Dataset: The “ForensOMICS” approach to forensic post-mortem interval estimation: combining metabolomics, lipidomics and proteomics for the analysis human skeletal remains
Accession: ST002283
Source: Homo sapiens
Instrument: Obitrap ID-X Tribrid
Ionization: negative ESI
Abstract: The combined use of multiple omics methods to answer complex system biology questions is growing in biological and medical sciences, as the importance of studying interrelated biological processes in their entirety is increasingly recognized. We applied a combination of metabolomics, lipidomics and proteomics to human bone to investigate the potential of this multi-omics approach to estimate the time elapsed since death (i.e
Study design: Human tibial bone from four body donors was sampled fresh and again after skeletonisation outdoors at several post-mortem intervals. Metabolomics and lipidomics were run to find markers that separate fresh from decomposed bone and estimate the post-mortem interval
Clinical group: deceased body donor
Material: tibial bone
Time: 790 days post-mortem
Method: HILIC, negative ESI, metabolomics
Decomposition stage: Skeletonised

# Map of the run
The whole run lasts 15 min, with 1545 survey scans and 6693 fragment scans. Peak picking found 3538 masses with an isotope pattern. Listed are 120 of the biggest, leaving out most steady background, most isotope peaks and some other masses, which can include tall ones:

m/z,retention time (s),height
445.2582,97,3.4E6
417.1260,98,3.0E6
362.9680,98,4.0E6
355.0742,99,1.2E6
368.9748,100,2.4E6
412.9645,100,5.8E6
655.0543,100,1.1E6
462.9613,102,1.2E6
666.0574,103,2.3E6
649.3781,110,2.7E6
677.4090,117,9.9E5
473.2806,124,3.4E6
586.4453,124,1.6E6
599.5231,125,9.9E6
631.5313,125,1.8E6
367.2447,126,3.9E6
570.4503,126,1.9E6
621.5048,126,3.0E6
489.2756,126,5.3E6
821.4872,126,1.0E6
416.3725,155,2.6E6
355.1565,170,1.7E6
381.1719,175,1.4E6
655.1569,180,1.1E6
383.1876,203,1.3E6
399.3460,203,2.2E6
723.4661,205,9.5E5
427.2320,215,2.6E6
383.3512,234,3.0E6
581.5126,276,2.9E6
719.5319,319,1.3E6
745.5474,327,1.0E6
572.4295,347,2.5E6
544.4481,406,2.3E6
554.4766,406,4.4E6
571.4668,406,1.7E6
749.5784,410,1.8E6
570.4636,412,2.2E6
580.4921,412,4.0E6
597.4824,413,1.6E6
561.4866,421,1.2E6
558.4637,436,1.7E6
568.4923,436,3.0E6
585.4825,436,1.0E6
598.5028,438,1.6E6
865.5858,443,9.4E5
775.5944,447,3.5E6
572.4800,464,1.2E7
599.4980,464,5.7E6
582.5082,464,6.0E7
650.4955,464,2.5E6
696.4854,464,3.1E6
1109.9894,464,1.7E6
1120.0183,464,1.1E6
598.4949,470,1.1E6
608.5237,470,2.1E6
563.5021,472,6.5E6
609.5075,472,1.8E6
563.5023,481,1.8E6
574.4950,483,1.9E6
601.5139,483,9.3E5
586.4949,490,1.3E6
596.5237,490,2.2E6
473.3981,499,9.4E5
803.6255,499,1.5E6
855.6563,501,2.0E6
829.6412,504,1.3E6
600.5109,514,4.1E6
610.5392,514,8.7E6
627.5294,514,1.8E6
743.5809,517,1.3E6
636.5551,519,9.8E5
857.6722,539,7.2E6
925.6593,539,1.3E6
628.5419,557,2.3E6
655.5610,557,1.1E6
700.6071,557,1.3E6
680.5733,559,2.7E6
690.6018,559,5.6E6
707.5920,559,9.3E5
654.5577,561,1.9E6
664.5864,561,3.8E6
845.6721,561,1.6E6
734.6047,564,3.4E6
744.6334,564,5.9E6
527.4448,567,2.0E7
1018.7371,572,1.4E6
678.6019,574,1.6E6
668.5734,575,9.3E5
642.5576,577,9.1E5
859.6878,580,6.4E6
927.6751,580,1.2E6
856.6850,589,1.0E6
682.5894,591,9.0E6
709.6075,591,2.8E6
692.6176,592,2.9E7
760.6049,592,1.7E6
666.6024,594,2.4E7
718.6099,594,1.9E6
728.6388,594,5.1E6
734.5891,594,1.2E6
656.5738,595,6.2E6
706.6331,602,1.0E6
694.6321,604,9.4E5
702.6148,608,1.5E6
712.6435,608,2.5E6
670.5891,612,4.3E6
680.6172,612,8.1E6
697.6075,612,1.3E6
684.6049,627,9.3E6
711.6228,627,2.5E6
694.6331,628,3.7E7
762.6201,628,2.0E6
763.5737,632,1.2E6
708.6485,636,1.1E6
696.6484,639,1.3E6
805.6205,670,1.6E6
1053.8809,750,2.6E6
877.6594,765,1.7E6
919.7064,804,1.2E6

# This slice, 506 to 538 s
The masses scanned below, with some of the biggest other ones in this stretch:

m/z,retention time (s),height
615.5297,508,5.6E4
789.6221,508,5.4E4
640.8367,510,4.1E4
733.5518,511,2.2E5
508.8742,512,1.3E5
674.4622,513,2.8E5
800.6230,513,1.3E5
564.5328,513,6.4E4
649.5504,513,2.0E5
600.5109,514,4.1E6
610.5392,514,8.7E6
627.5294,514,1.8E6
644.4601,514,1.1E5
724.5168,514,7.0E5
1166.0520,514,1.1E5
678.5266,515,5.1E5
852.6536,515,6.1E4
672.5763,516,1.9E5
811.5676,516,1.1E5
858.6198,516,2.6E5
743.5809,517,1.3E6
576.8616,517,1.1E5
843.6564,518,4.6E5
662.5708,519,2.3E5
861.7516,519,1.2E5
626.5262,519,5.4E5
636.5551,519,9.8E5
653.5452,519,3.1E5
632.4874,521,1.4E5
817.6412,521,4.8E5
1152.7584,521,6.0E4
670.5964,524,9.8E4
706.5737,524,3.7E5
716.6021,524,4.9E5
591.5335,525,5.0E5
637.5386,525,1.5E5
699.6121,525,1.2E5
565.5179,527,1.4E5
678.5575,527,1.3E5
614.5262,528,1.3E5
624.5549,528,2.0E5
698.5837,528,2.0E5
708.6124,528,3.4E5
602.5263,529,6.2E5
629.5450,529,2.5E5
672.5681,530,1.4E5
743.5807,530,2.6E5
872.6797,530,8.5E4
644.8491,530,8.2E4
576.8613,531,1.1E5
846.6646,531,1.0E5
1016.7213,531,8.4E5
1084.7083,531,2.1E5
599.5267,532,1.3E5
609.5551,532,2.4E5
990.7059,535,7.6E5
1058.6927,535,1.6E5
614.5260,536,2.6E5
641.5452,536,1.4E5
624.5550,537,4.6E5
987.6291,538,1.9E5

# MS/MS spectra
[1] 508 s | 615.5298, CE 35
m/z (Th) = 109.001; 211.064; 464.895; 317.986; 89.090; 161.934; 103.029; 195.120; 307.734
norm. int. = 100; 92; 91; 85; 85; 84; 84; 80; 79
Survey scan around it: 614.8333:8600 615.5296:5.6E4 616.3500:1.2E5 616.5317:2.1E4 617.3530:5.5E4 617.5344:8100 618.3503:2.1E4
Tentative composition C40H71O4-. A better scan would help confirm this. Much of the strong signal is not assigned to this ion.

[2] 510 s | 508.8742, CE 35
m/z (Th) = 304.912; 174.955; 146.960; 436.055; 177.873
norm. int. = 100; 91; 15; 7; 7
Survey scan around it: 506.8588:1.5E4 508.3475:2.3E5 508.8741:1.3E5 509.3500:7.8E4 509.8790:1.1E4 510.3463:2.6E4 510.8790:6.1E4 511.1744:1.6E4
Likely inorganic or metal-containing ion. The spectrum may be mixed.

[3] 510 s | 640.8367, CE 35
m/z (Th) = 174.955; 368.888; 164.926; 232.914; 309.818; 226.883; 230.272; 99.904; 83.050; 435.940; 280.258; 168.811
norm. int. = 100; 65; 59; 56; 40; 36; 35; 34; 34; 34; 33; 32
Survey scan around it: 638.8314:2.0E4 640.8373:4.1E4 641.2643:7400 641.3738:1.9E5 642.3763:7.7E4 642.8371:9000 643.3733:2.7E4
Likely inorganic or metal-containing ion. The spectrum may be mixed.

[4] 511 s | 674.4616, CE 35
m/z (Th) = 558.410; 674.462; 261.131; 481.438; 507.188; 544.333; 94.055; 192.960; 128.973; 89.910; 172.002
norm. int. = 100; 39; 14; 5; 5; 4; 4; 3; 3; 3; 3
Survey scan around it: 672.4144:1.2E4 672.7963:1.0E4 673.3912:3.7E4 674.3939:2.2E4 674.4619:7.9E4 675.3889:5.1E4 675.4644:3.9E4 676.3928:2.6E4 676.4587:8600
Ranked ion formulas (unconfirmed): C36H70NO6P2-, score 0.17.

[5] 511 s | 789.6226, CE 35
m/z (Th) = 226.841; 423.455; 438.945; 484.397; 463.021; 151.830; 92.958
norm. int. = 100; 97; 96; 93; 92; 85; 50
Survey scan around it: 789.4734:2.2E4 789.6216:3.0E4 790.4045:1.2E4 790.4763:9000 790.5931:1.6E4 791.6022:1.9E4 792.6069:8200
The ion is C48H85O8-. A better scan would help confirm this. Much of the strong signal is not assigned to this ion.

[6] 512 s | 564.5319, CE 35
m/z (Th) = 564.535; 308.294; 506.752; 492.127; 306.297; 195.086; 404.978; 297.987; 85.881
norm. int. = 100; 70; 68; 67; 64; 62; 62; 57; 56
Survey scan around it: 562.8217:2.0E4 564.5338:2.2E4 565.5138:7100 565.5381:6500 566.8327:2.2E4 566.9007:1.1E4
Tentative composition C36H70NO3-. A better scan would help confirm this. Much of the strong signal is not assigned to this ion.

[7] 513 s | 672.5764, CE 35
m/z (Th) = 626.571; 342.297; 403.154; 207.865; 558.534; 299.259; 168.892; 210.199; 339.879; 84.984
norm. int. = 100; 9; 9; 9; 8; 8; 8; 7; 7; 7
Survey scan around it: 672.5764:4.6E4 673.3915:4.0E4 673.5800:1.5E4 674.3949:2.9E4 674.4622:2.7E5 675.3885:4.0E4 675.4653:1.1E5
Tentative composition C39H78NO7-.
Peaks: 299.259 C18H35O3-; 342.297 C20H40NO3-; 626.571 C38H76NO5-

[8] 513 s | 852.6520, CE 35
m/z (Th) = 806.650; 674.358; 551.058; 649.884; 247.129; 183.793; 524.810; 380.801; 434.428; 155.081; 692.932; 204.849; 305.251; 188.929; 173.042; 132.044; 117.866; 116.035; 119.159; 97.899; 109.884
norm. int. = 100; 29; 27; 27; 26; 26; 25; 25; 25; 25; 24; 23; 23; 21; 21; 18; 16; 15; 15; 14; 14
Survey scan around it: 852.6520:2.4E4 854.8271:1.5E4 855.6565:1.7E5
Neutral losses: CH2O2 to 806.650.

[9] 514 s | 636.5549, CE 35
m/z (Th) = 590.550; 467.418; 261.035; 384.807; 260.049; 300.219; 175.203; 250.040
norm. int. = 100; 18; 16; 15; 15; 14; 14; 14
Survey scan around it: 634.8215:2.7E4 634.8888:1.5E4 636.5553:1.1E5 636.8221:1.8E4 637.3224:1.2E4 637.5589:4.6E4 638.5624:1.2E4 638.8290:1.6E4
Tentative composition C39H74NO5-.
Peaks: 300.219 C16H30NO4-; 590.550 C38H72NO3-

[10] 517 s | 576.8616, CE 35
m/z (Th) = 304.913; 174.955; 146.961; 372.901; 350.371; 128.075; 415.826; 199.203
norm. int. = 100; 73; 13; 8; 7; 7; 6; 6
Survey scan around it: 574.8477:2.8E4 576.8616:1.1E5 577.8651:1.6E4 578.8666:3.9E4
Likely inorganic or metal-containing ion.

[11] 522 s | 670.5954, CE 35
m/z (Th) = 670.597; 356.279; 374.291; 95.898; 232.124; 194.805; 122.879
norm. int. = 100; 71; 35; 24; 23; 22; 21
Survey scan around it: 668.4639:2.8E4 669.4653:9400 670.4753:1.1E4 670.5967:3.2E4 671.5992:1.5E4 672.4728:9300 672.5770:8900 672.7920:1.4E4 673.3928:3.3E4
Tentatively the lipid Cer 40:0;O5 (C40H81NO6, [M-H]-). A better scan would help confirm this.
Peaks: 356.279 C20H38NO4-; 374.291 C20H40NO5-; 670.597 C40H80NO6- precursor

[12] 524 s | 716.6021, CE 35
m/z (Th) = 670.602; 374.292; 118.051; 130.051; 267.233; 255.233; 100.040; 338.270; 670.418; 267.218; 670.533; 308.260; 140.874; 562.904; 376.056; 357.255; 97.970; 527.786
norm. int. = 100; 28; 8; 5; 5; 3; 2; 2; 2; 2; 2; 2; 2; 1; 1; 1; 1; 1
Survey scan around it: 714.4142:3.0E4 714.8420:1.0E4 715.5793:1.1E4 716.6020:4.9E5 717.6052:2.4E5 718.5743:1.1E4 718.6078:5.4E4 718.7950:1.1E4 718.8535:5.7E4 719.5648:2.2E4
Elutes with scan 11, and the two masses fit one molecule, C40H81NO6, as [M-H]- there and [M+HCOO]- here. So this ion is probably C41H82NO8-.
Peaks: 118.051 C4H8NO3-; 130.051 C5H8NO3-; 267.233 C17H31O2-; 374.292 C20H40NO5-; 670.602 C40H80NO6-

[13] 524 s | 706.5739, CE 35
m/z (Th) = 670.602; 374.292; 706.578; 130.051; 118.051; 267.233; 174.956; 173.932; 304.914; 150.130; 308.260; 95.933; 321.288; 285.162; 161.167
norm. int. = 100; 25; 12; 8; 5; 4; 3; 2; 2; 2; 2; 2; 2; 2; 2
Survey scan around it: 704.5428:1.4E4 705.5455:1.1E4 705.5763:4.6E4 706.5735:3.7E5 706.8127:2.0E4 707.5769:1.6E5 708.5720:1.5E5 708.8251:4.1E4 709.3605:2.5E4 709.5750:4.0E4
Elutes with scan 11, and together they fit one molecule, C40H81NO6, as [M-H]- there and [M+Cl]- here. Tentatively the lipid Cer 40:0;O5 (C40H81NO6, [M+Cl]-). This ion alone may not settle the call.
Peaks: 118.051 C4H8NO3-; 130.051 C5H8NO3-; 267.233 C17H31O2-; 374.292 C20H40NO5-; 670.602 C40H80NO6-; 706.578 C40H81ClNO6- precursor

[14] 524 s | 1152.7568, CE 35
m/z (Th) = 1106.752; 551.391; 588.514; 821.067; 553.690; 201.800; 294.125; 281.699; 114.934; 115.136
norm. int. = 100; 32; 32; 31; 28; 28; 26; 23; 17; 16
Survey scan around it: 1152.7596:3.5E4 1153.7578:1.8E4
The ion is C59H110NO20-. A better scan would help confirm this. Much of the strong signal is not assigned to this ion.

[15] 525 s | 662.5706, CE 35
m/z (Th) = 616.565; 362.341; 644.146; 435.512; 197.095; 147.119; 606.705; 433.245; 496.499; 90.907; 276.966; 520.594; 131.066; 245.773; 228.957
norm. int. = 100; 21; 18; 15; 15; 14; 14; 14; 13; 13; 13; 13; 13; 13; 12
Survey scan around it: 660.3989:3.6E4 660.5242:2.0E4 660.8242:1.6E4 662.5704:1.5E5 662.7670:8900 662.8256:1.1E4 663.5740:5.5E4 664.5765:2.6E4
Tentative composition C41H76NO5-. A better scan would help confirm this.

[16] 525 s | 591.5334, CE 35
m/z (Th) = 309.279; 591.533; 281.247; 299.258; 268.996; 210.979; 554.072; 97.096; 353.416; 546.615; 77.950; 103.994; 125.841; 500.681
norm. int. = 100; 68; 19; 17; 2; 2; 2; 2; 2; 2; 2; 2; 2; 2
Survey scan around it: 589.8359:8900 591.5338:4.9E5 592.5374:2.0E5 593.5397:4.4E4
Likely formula C38H72O4 ([M-H]-, ion C38H71O4-). Likely class: Fatty Acyls.
Peaks: 281.247 C18H33O2-; 299.258 C18H35O3-; 309.279 C20H37O2-; 591.533 C38H71O4- precursor
Possible structures for C38H72O4 [M-H]- (probability): 4% 12-[(Z)-icos-11-enoyl]oxyoctadecanoic acid, CCCCCCCCC=CCCCCCCCCCC(=O)OC(CCCCCC)CCCCCCCCCCC(=O)O; 3% 9-[(Z)-icos-11-enoyl]oxyoctadecanoic acid, CCCCCCCCC=CCCCCCCCCCC(=O)OC(CCCCCCCCC)CCCCCCCC(=O)O; 3% 11-[(Z)-icos-11-enoyl]oxyoctadecanoic acid, CCCCCCCCC=CCCCCCCCCCC(=O)OC(CCCCCCC)CCCCCCCCCC(=O)O; 90% other

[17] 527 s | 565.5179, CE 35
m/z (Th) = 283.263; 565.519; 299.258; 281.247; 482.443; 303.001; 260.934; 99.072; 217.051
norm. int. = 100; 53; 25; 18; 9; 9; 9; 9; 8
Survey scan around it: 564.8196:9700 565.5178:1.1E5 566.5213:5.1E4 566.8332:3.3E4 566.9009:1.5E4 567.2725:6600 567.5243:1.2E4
Tentatively CCCCCCCCCCCCCCCCCC(=O)OC(CCCCC)CCCCCCCCCCCC(=O)O or a related isomer (C36H70O4, [M-H]-). Likely class: Fatty Acyls.
Peaks: 281.247 C18H33O2-; 283.263 C18H35O2-; 299.258 C18H35O3-; 565.519 C36H69O4- precursor

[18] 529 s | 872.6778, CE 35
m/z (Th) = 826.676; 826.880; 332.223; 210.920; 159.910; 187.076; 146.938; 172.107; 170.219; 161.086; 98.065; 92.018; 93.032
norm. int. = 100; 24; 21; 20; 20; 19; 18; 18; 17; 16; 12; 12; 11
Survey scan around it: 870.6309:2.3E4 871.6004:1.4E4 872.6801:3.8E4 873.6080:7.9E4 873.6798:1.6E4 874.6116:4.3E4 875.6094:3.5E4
Tentative composition C49H94NO11-. A better scan would help confirm this. Much of the strong signal is not assigned to this ion.

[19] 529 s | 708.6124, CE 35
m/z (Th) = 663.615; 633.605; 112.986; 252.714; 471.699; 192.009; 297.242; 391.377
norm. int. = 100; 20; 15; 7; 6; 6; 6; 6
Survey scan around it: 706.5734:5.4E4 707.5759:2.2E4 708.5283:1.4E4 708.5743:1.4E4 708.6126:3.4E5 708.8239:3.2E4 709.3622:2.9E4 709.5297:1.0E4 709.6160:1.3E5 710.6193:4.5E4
Tentatively the lipid Cer 42:2;O3 (C42H81NO4, [M+HCOO]-). A better scan would help confirm this.
Peaks: 297.242 C18H33O3-

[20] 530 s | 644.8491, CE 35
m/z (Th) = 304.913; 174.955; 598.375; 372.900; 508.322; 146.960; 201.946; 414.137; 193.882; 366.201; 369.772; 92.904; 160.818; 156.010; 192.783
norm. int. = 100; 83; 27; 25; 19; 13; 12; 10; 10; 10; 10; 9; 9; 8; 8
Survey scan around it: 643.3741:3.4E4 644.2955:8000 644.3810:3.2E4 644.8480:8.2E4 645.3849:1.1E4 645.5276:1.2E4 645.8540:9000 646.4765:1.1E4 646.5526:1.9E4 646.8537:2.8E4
Likely inorganic or metal-containing ion.

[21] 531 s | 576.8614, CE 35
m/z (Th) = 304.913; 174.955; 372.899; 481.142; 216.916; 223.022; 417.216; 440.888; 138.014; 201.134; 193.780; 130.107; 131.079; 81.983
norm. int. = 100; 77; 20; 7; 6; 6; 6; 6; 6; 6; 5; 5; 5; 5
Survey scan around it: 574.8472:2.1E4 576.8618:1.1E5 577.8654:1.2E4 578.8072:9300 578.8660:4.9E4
Likely inorganic or metal-containing ion.

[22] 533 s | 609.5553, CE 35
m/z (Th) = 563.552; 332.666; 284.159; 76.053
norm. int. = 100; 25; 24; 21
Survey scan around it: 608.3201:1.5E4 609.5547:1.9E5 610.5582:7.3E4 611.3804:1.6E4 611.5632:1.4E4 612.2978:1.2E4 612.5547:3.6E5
Tentative composition C37H73N2O4-.
Peaks: 563.552 C36H71N2O2-

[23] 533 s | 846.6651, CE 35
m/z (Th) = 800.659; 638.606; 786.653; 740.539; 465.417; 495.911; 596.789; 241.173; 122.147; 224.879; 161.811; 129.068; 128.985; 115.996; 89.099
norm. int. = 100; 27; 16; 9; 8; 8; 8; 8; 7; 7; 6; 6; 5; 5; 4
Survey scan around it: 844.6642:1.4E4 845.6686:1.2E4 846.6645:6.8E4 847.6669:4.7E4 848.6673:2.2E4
Tentative composition C47H92NO11-. A better scan would help confirm this.
Peaks: 638.606 C40H80NO4-; 800.659 C46H90NO9-

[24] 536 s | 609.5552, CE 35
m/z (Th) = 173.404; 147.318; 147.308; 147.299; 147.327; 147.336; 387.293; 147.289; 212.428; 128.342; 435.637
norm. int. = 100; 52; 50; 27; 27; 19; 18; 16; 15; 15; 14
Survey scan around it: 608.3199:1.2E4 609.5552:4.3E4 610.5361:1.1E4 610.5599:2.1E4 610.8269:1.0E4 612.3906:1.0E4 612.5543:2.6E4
Tentative composition C37H73N2O4-. A better scan would help confirm this. Much of the strong signal is not assigned to this ion.

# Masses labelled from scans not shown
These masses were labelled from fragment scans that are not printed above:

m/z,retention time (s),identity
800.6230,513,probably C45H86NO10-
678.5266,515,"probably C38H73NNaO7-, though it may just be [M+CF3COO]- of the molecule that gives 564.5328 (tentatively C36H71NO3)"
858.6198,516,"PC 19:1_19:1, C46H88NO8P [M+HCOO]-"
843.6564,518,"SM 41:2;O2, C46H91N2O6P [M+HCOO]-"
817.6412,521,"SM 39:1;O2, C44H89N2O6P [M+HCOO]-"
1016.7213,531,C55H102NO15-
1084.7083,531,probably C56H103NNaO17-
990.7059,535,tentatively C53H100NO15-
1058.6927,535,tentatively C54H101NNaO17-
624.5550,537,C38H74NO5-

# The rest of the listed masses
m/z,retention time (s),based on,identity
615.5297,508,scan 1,tentatively C40H71O4- (the spectrum may be mixed)
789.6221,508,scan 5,probably C48H85O8- (the spectrum may be mixed)
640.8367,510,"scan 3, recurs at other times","probably an inorganic or metal-containing ion (perhaps background, or a peak's tail)"
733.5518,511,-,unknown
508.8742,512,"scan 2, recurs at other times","probably an inorganic or metal-containing ion (perhaps background, or a peak's tail)"
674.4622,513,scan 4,unknown
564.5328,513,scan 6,"tentatively C36H70NO3- (the spectrum may be mixed), which with 610.5392, 600.5109 and 627.5294 fits [M-H]- of C36H71NO3"
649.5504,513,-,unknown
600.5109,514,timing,probably [M+Cl]- of the molecule that gives 564.5328 (tentatively C36H71NO3)
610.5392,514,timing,probably [M+HCOO]- of the molecule that gives 564.5328 (tentatively C36H71NO3)
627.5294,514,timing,probably [M+NO3]- of the molecule that gives 564.5328 (tentatively C36H71NO3)
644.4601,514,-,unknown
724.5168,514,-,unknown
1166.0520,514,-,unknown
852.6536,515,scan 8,unknown
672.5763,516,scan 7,tentatively C39H78NO7-
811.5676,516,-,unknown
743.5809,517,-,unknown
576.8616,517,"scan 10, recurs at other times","probably an inorganic or metal-containing ion (perhaps background, or a peak's tail)"
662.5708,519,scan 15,tentatively C41H76NO5-
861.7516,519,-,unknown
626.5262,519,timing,probably [M+Cl]- of the molecule that gives 636.5551 (tentatively C38H73NO3)
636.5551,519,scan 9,"tentatively C39H74NO5-, which with 626.5262 and 653.5452 fits [M+HCOO]- of C38H73NO3"
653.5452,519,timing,probably [M+NO3]- of the molecule that gives 636.5551 (tentatively C38H73NO3)
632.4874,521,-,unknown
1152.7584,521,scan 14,probably C59H110NO20- (the spectrum may be mixed)
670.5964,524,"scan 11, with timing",probably [M-H]- of the molecule that gives 706.5737 (tentatively Cer 40:0;O5)
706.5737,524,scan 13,"tentatively Cer 40:0;O5, C40H81NO6 [M+Cl]-"
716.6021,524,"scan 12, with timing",probably [M+HCOO]- of the molecule that gives 706.5737 (tentatively Cer 40:0;O5)
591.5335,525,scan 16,probably C38H72O4 [M-H]-
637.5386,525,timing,probably [M+HCOO]- of the molecule that gives 591.5335 (C38H72O4)
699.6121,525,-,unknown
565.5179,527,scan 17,"tentatively CCCCCCCCCCCCCCCCCC(=O)OC(CCCCC)CCCCCCCCCCCC(=O)O or an isomer, C36H70O4 [M-H]-"
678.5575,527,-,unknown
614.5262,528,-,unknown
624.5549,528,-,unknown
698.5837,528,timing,probably [M+Cl]- of the molecule that gives 708.6124 (tentatively Cer 42:2;O3)
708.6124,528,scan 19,"tentatively Cer 42:2;O3, C42H81NO4 [M+HCOO]-"
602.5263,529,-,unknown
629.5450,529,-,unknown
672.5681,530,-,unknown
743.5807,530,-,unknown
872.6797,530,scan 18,tentatively C49H94NO11- (the spectrum may be mixed)
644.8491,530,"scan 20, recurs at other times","probably an inorganic or metal-containing ion (perhaps background, or a peak's tail)"
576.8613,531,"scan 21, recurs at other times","probably an inorganic or metal-containing ion (perhaps background, or a peak's tail)"
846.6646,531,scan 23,tentatively C47H92NO11-
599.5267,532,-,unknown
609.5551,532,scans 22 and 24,tentatively C37H73N2O4-
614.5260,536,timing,probably [M+Cl]- of the molecule that gives 624.5550 (C37H73NO3)
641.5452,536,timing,probably [M+NO3]- of the molecule that gives 624.5550 (C37H73NO3)
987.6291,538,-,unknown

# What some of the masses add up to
- At 513 s, 4 masses probably come from one molecule, C36H71NO3: 564.5328 [M-H]-, 610.5392 [M+HCOO]-, 600.5109 [M+Cl]- and 627.5294 [M+NO3]-.
- At 519 s, 3 masses probably come from one molecule, C38H73NO3: 636.5551 [M+HCOO]-, 626.5262 [M+Cl]- and 653.5452 [M+NO3]-.
- At 524 s, 3 masses probably come from one molecule, tentatively Cer 40:0;O5 (C40H81NO6): 706.5737 [M+Cl]-, 670.5964 [M-H]- and 716.6021 [M+HCOO]-.
- At 525 s, 2 masses probably come from one molecule, C38H72O4: 591.5335 [M-H]- and 637.5386 [M+HCOO]-.
- At 528 s, 2 masses probably come from one molecule, tentatively Cer 42:2;O3 (C42H81NO4): 708.6124 [M+HCOO]- and 698.5837 [M+Cl]-.
- At 537 s, 3 masses probably come from one molecule, C37H73NO3: 624.5550 [M+HCOO]-, 614.5260 [M+Cl]- and 641.5452 [M+NO3]-.